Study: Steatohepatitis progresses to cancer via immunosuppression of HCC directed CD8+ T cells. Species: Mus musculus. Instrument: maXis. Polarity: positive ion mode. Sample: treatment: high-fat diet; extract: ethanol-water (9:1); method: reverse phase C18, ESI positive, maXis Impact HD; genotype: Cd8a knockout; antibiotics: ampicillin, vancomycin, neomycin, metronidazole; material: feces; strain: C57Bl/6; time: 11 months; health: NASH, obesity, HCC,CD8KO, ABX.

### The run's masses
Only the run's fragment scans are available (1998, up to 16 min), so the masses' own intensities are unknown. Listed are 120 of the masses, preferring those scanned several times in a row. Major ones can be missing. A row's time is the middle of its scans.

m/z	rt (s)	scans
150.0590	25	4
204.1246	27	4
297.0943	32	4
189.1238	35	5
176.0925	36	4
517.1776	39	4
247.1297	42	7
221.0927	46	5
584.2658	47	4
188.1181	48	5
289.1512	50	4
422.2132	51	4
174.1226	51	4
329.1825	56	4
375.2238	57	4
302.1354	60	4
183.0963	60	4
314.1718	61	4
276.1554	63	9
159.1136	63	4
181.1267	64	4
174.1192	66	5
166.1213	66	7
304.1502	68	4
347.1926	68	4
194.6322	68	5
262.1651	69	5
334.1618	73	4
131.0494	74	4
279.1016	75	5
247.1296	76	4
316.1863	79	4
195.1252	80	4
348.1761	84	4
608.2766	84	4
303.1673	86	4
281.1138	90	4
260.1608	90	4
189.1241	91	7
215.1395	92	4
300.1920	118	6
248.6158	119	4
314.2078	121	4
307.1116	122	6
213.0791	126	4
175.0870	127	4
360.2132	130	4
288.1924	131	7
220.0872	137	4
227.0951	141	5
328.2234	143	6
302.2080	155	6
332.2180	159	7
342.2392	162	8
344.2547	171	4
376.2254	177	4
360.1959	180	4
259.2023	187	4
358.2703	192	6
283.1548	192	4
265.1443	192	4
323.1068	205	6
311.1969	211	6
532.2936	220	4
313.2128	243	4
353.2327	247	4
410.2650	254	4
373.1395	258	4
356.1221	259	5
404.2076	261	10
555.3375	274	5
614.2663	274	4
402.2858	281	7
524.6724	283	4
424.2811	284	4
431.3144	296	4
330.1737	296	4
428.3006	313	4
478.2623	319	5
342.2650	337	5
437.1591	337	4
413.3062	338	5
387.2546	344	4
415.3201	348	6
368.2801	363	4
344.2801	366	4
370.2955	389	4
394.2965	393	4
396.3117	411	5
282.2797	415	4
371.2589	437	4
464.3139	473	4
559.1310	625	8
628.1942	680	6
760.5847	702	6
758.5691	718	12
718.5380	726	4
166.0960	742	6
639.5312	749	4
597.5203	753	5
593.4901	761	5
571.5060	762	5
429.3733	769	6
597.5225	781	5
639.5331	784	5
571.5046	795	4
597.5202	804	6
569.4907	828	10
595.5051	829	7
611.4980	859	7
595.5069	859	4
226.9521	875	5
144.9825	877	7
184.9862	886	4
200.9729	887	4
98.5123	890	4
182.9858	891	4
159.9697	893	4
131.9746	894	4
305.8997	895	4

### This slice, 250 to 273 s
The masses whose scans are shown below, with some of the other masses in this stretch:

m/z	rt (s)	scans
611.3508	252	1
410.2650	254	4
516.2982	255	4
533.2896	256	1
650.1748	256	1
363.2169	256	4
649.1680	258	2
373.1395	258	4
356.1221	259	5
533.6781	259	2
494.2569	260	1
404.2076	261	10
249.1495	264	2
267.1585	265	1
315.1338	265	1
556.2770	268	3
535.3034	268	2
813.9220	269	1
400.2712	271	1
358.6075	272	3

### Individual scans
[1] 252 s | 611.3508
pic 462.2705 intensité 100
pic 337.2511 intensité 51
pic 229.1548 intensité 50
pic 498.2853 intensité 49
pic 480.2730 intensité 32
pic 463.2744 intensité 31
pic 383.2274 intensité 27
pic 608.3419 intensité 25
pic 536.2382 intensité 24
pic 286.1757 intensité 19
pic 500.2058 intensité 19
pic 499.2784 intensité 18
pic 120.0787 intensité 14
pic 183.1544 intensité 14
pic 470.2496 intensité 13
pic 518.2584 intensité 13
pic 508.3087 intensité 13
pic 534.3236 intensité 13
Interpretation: Tentative composition C33H47N4O7+. This ion alone may not settle the call.
Assigned peaks: 229.1548 C11H21N2O3+ | 286.1757 C13H24N3O4+ | 383.2274 C18H31N4O5+ | 470.2496 C27H36NO6+ | 498.2853 C29H40NO6+ | 499.2784 C28H39N2O6+ | 508.3087 C31H42NO5+ | 518.2584 C31H36NO6+

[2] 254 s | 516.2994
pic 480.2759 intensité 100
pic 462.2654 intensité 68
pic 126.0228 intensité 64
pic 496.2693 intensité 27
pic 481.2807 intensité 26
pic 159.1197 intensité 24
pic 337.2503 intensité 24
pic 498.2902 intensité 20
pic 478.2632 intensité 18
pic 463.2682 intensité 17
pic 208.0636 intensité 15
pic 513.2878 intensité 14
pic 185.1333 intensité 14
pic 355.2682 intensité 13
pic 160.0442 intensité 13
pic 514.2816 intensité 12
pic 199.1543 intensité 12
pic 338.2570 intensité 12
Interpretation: Likely taurohyocholic acid, CC(CCC(=O)NCCS(=O)(=O)O)C1CCC2C3C(O)C(O)C4CC(O)CCC4(C)C3CCC12C or a close isomer (C26H45NO7S, [M+H]+). Class: Steroids and steroid derivatives.
Assigned peaks: 126.0228 C2H8NO3S+ | 159.1197 C9H19S+ | 160.0442 C6H10NO2S+ | 185.1333 C14H17+ | 208.0636 C7H14NO4S+ | 337.2503 C24H33O+ | 338.2570 C16H36NO6+ | 355.2682 C21H39O2S+ | 462.2654 C26H40NO4S+ (3 H2O lost) | 480.2759 C26H42NO5S+ (2 H2O lost) | 498.2902 C26H44NO6S+ (H2O lost)
Possible structures for C26H45NO7S [M+H]+ (probability): taurohyocholic acid, CC(CCC(=O)NCCS(=O)(=O)O)C1CCC2C3C(O)C(O)C4CC(O)CCC4(C)C3CCC12C, p=24% | CC(CCC(=O)NCCS(=O)(=O)O)C1CCC2C3CC(O)C4CC(O)CCC4(C)C3CC(O)C12C, p=5% | CC(CCC(=O)NCCS(=O)(=O)O)C1CCC2C3(O)CCC4CC(O)CCC4(C)C3CC(O)C12C, p=3% | none of these, p=68%

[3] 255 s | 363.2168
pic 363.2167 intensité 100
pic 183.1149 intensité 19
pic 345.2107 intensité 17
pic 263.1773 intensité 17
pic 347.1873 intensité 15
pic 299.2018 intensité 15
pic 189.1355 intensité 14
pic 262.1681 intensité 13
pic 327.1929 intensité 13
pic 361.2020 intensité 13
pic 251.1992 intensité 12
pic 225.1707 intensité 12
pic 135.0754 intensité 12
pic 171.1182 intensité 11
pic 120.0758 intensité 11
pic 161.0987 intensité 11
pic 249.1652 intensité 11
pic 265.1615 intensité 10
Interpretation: Ion formula C21H31O5+; adduct and structure open.

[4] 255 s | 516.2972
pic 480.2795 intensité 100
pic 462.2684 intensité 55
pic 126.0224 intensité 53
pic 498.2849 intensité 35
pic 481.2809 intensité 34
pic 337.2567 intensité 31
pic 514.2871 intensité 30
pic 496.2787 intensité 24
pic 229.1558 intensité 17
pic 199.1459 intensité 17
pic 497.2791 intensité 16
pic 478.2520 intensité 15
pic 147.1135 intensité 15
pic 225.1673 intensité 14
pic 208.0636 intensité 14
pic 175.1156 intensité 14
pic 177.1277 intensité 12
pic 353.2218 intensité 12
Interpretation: Likely taurohyocholic acid, CC(CCC(=O)NCCS(=O)(=O)O)C1CCC2C3C(O)C(O)C4CC(O)CCC4(C)C3CCC12C or a close isomer (C26H45NO7S, [M+H]+). Class: Steroids and steroid derivatives.
Assigned peaks: 126.0224 C2H8NO3S+ | 175.1156 C9H19OS+ | 177.1277 C12H17O+ | 199.1459 C15H19+ | 208.0636 C7H14NO4S+ | 225.1673 C14H25S+ | 462.2684 C26H40NO4S+ (3 H2O lost) | 480.2795 C26H42NO5S+ (2 H2O lost) | 498.2849 C26H44NO6S+ (H2O lost)
Possible structures for C26H45NO7S [M+H]+ (probability): taurohyocholic acid, CC(CCC(=O)NCCS(=O)(=O)O)C1CCC2C3C(O)C(O)C4CC(O)CCC4(C)C3CCC12C, p=27% | CC(CCC(=O)NCCS(=O)(=O)O)C1CCC2C3(O)CCC4CC(O)CCC4(C)C3CC(O)C12C, p=6% | none of these, p=67%

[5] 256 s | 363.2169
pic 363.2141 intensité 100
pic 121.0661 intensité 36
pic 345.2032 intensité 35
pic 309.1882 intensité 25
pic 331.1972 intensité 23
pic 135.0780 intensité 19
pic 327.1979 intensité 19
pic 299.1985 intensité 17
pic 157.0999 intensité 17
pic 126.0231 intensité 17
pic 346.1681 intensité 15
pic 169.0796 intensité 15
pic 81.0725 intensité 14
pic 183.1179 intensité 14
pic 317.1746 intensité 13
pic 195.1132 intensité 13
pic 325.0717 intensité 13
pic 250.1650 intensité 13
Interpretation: Ion C21H31O5+, likely [M+H]+ of C21H30O5; structure open.

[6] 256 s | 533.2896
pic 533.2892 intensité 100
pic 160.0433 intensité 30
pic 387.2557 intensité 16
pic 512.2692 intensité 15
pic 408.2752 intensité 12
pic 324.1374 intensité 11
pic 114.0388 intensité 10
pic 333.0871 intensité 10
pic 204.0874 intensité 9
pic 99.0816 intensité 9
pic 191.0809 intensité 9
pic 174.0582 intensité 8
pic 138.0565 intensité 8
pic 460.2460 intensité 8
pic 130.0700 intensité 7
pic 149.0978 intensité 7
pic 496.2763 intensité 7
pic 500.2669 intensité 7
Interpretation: Not annotated.

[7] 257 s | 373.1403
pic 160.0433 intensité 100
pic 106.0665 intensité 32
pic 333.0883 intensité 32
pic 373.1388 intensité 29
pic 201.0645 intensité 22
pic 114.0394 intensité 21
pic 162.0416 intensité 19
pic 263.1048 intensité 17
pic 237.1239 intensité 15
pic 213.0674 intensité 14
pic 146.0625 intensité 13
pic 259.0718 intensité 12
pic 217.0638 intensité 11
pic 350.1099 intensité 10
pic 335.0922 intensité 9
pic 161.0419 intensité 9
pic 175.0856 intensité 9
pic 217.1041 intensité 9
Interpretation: No annotation.

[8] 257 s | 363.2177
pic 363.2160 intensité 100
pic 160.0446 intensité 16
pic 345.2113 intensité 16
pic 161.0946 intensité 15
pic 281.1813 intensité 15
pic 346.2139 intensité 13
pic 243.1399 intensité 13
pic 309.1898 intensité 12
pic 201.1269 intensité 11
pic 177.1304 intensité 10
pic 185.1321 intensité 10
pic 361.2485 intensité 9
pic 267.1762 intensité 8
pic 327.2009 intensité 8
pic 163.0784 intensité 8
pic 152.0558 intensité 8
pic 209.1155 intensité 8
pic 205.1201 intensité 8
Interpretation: Tentative composition C21H31O5+.

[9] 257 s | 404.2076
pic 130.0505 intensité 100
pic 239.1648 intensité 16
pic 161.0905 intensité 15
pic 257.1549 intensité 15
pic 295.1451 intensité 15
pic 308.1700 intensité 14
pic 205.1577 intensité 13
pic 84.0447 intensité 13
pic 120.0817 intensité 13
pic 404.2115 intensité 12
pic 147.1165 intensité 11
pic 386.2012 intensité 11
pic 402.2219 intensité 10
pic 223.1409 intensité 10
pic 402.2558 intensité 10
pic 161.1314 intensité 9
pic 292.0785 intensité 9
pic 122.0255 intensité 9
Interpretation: Tentative composition C22H30NO6+.
Assigned peaks: 84.0447 C4H6NO+ | 120.0817 C8H10N+ | 130.0505 C5H8NO3+ | 147.1165 C11H15+ | 161.1314 C12H17+ | 205.1577 C14H21O+ | 239.1648 C14H23O3+ | 257.1549 C17H21O2+ | 292.0785 C14H14NO6+

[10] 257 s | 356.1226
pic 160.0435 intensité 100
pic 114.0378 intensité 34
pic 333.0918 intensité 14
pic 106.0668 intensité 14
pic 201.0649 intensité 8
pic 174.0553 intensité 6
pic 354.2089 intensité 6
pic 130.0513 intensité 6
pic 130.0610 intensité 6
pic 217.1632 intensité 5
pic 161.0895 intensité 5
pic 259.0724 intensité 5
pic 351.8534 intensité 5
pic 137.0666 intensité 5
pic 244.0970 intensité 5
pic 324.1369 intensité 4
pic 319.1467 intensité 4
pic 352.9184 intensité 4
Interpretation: Formula candidates: C16H20F2N3O2S+, score 0.27.

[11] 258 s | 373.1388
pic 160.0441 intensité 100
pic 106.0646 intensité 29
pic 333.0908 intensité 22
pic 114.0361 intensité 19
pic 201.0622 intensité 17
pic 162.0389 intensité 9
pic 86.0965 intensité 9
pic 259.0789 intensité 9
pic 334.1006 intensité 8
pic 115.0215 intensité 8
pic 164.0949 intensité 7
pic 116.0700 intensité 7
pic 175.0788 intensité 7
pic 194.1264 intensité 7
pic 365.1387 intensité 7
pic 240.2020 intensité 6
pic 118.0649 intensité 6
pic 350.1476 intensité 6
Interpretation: Fragments with one fitting formula: 116.0700 C5H10NO2+, 86.0965 C5H12N+.

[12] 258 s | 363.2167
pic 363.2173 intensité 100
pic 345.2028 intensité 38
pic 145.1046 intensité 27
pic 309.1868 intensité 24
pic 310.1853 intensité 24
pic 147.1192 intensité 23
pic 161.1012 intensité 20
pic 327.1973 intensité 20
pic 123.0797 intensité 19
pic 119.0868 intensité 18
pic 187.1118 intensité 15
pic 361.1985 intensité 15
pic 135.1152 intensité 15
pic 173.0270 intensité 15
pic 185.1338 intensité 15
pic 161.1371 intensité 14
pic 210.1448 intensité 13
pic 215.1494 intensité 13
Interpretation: Tentative composition C21H31O5+.

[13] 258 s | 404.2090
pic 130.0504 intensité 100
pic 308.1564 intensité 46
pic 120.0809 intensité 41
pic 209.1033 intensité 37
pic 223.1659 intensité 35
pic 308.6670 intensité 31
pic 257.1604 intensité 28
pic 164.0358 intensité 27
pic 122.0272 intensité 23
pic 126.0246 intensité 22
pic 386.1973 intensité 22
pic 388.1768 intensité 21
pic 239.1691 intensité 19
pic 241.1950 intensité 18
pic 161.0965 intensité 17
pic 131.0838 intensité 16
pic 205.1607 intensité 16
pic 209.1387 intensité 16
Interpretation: Mass differences fit H2O to 386.1973.

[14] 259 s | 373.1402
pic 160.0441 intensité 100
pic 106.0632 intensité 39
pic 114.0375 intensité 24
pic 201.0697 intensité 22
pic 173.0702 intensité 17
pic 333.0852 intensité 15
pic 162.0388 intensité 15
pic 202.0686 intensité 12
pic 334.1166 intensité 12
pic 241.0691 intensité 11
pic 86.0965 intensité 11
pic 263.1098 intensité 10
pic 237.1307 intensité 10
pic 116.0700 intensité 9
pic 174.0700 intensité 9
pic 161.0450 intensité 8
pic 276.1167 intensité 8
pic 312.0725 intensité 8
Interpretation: Fragments with one fitting formula: 116.0700 C5H10NO2+, 86.0965 C5H12N+.

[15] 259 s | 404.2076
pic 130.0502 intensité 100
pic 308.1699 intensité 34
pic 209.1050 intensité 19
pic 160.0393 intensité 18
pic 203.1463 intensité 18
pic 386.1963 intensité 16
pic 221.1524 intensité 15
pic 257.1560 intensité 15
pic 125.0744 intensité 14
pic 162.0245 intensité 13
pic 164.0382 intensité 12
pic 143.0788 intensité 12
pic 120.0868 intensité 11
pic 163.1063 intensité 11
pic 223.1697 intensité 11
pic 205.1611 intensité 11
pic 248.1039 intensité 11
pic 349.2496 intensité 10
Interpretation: Mass differences fit H2O to 386.1963. Fragments with one fitting formula: 163.1063 C6H15N2O3+.

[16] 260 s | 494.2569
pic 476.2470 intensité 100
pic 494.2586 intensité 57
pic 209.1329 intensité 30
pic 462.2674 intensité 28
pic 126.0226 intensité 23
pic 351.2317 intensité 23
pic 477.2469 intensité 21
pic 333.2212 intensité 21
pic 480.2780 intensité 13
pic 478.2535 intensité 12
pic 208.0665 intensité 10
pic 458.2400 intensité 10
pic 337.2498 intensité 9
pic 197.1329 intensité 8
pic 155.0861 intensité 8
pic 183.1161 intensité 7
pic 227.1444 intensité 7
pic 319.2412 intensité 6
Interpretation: Tentative composition C26H40NO6S+. Class: Steroids and steroid derivatives.
Assigned peaks: 126.0226 C2H8NO3S+ | 155.0861 C12H11+ | 183.1161 C14H15+ | 197.1329 C15H17+ | 209.1329 C16H17+ | 319.2412 C24H31+ | 337.2498 C24H33O+ | 458.2400 C26H36NO4S+ (2 H2O lost) | 476.2470 C26H38NO5S+ (H2O lost) | 494.2586 precursor

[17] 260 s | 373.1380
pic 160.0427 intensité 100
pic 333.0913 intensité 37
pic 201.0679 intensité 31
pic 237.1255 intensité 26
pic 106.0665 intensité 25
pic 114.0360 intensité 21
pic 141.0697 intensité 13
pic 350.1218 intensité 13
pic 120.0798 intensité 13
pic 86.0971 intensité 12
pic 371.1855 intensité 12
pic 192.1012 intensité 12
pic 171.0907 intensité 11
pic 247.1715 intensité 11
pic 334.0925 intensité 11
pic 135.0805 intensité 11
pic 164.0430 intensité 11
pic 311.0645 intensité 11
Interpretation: Fragments with one fitting formula: 86.0971 C5H12N+.

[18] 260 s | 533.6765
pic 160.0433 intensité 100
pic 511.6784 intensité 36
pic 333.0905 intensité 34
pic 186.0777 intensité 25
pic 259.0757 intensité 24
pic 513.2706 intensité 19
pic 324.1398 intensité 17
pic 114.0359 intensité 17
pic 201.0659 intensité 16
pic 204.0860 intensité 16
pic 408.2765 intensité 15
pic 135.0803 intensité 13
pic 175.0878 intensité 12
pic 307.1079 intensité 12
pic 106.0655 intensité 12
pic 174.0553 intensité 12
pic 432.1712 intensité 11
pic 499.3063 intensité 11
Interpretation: Fragments with one fitting formula: 106.0655 C7H8N+.

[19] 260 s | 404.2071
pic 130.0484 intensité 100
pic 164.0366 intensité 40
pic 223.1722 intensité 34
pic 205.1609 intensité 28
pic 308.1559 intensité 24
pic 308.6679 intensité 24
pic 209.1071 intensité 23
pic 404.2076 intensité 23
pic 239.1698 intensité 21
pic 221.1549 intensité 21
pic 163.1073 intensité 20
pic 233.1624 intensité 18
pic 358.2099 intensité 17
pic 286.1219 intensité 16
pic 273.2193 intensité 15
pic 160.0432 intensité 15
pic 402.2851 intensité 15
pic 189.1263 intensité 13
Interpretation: Unknown.

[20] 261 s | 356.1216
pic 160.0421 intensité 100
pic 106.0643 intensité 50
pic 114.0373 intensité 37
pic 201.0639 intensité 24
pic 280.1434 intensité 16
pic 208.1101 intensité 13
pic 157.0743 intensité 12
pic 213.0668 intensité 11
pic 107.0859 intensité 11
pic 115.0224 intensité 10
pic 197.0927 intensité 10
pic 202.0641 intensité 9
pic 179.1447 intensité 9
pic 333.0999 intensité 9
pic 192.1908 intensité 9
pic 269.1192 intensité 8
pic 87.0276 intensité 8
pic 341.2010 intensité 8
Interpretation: Fragments with one fitting formula: 107.0859 C8H11+. Formula candidates: C16H20F2N3O2S+, score 0.45.

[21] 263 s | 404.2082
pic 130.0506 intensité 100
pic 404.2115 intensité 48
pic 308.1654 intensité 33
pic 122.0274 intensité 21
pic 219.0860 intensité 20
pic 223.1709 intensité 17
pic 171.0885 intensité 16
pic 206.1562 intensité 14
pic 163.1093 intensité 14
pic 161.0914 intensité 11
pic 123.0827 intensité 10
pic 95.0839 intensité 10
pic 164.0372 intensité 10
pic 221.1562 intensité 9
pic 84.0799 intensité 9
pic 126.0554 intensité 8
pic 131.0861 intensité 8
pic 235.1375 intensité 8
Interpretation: Fragments with one fitting formula: 131.0861 C10H11+, 84.0799 C5H10N+.

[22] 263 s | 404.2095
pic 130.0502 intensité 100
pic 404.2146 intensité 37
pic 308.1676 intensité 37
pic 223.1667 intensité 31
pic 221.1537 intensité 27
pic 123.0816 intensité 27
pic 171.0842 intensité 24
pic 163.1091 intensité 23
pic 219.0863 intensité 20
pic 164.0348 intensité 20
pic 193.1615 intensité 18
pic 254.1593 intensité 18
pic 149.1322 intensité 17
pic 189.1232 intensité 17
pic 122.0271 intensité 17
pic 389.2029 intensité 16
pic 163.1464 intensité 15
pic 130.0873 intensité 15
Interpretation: Tentative composition C19H34NO6S+.
Assigned peaks: 122.0271 C3H8NO2S+ | 123.0816 C8H11O+ | 130.0502 C5H8NO3+ | 130.0873 C6H12NO2+ | 149.1322 C11H17+ | 163.1464 C12H19+ | 164.0348 C8H6NO3+ | 171.0842 C9H15OS+ | 219.0863 C9H15O6+ | 221.1537 C14H21O2+ | 223.1667 C14H23O2+ | 308.1676 C17H26NO2S+ | 404.2146 precursor

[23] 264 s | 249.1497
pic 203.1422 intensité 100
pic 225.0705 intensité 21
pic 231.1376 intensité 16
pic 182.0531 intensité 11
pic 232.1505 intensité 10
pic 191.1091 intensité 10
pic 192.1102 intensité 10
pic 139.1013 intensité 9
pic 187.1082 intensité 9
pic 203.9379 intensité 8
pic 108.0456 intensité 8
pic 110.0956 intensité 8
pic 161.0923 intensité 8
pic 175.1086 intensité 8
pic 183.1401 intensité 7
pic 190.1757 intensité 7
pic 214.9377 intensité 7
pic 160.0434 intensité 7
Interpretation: Tentative composition C15H21O3+.
Assigned peaks: 203.1422 C14H19O+ (CH2O2 lost) | 231.1376 C15H19O2+ (H2O lost)

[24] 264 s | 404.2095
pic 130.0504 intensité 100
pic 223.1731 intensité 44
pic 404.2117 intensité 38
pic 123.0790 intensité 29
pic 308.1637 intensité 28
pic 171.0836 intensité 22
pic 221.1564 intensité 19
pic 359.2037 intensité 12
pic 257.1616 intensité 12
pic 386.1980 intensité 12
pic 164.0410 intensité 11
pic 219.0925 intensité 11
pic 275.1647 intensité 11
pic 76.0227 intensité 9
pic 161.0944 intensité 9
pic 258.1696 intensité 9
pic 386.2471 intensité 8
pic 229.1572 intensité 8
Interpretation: Mass differences fit H2O to 386.1980, C5H7NO3 to 275.1647.

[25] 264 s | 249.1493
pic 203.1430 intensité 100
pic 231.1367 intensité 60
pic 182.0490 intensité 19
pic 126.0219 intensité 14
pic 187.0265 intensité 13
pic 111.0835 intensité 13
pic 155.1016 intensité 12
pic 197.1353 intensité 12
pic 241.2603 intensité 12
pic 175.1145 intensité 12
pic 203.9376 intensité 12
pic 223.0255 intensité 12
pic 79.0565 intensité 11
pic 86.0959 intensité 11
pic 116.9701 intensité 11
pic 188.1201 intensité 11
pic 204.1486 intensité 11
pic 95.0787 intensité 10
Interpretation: Mass differences fit H2O to 231.1367, CH2O2 to 203.1430. Fragments with one fitting formula: 86.0959 C5H12N+.

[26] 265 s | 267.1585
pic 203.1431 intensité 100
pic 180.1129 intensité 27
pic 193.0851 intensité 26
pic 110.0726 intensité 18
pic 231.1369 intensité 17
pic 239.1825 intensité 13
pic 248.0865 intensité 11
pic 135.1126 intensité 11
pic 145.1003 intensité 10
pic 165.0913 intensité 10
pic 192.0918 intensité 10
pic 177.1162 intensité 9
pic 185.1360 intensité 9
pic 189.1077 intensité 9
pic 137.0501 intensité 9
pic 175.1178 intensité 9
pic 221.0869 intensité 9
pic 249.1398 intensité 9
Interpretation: Ion formula C15H23O4+; adduct and structure open.
Assigned peaks: 145.1003 C11H13+ | 165.0913 C10H13O2+ | 193.0851 C11H13O3+ (C4H10O lost) | 203.1431 C14H19O+ (CH2O2 + H2O lost) | 231.1369 C15H19O2+ (2 H2O lost)

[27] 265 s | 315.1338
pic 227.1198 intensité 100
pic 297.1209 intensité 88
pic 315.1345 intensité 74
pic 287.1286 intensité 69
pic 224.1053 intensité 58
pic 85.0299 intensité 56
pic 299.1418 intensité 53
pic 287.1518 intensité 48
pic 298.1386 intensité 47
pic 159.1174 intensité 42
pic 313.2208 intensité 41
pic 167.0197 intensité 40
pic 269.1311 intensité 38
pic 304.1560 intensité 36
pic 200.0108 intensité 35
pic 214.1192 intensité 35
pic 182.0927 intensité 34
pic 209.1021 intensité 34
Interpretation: Tentative composition C17H19N2O4+.

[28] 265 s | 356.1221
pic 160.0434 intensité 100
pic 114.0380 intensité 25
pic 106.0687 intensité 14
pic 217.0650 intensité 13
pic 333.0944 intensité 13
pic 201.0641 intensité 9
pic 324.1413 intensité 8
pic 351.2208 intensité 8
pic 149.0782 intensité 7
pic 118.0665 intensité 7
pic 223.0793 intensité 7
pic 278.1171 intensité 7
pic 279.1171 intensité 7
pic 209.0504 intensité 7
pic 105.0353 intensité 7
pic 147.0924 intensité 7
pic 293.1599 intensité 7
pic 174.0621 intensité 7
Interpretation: Formula candidates: C16H20F2N3O2S+, score 0.27.

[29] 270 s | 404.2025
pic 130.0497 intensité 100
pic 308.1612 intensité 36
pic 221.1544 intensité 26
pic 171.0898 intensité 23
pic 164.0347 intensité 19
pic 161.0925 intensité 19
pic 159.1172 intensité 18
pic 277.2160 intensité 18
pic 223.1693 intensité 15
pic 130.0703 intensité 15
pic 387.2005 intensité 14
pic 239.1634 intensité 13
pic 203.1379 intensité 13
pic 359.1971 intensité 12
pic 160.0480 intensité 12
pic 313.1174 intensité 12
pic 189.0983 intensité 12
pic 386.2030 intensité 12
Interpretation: Fragments with one fitting formula: 159.1172 C12H15+.

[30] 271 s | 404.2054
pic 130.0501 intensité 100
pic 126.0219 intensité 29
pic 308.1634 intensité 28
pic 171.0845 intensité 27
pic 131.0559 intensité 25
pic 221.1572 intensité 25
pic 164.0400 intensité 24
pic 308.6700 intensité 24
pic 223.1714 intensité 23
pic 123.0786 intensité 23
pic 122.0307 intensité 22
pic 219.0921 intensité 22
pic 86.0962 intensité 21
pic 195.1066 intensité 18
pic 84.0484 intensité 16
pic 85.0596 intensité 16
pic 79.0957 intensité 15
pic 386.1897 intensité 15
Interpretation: Fragments with one fitting formula: 86.0962 C5H12N+.

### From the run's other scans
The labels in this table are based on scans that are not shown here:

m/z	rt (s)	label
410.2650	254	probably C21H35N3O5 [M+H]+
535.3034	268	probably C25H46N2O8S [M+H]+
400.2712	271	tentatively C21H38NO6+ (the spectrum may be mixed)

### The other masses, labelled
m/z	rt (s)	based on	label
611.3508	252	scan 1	tentatively C33H47N4O7+
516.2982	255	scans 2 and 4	likely taurohyocholic acid or an isomer, C26H45NO7S [M+H]+
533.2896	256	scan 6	not assigned
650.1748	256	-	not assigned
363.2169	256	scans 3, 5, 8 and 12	probably C21H30O5 [M+H]+
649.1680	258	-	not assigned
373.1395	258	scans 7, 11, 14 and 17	not assigned
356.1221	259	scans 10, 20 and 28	not assigned
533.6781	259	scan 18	not assigned
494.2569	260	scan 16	tentatively C26H40NO6S+
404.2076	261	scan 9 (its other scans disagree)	tentatively C22H30NO6+
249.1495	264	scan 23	tentatively C15H21O3+
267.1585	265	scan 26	C15H23O4+
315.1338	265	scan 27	tentatively C17H19N2O4+
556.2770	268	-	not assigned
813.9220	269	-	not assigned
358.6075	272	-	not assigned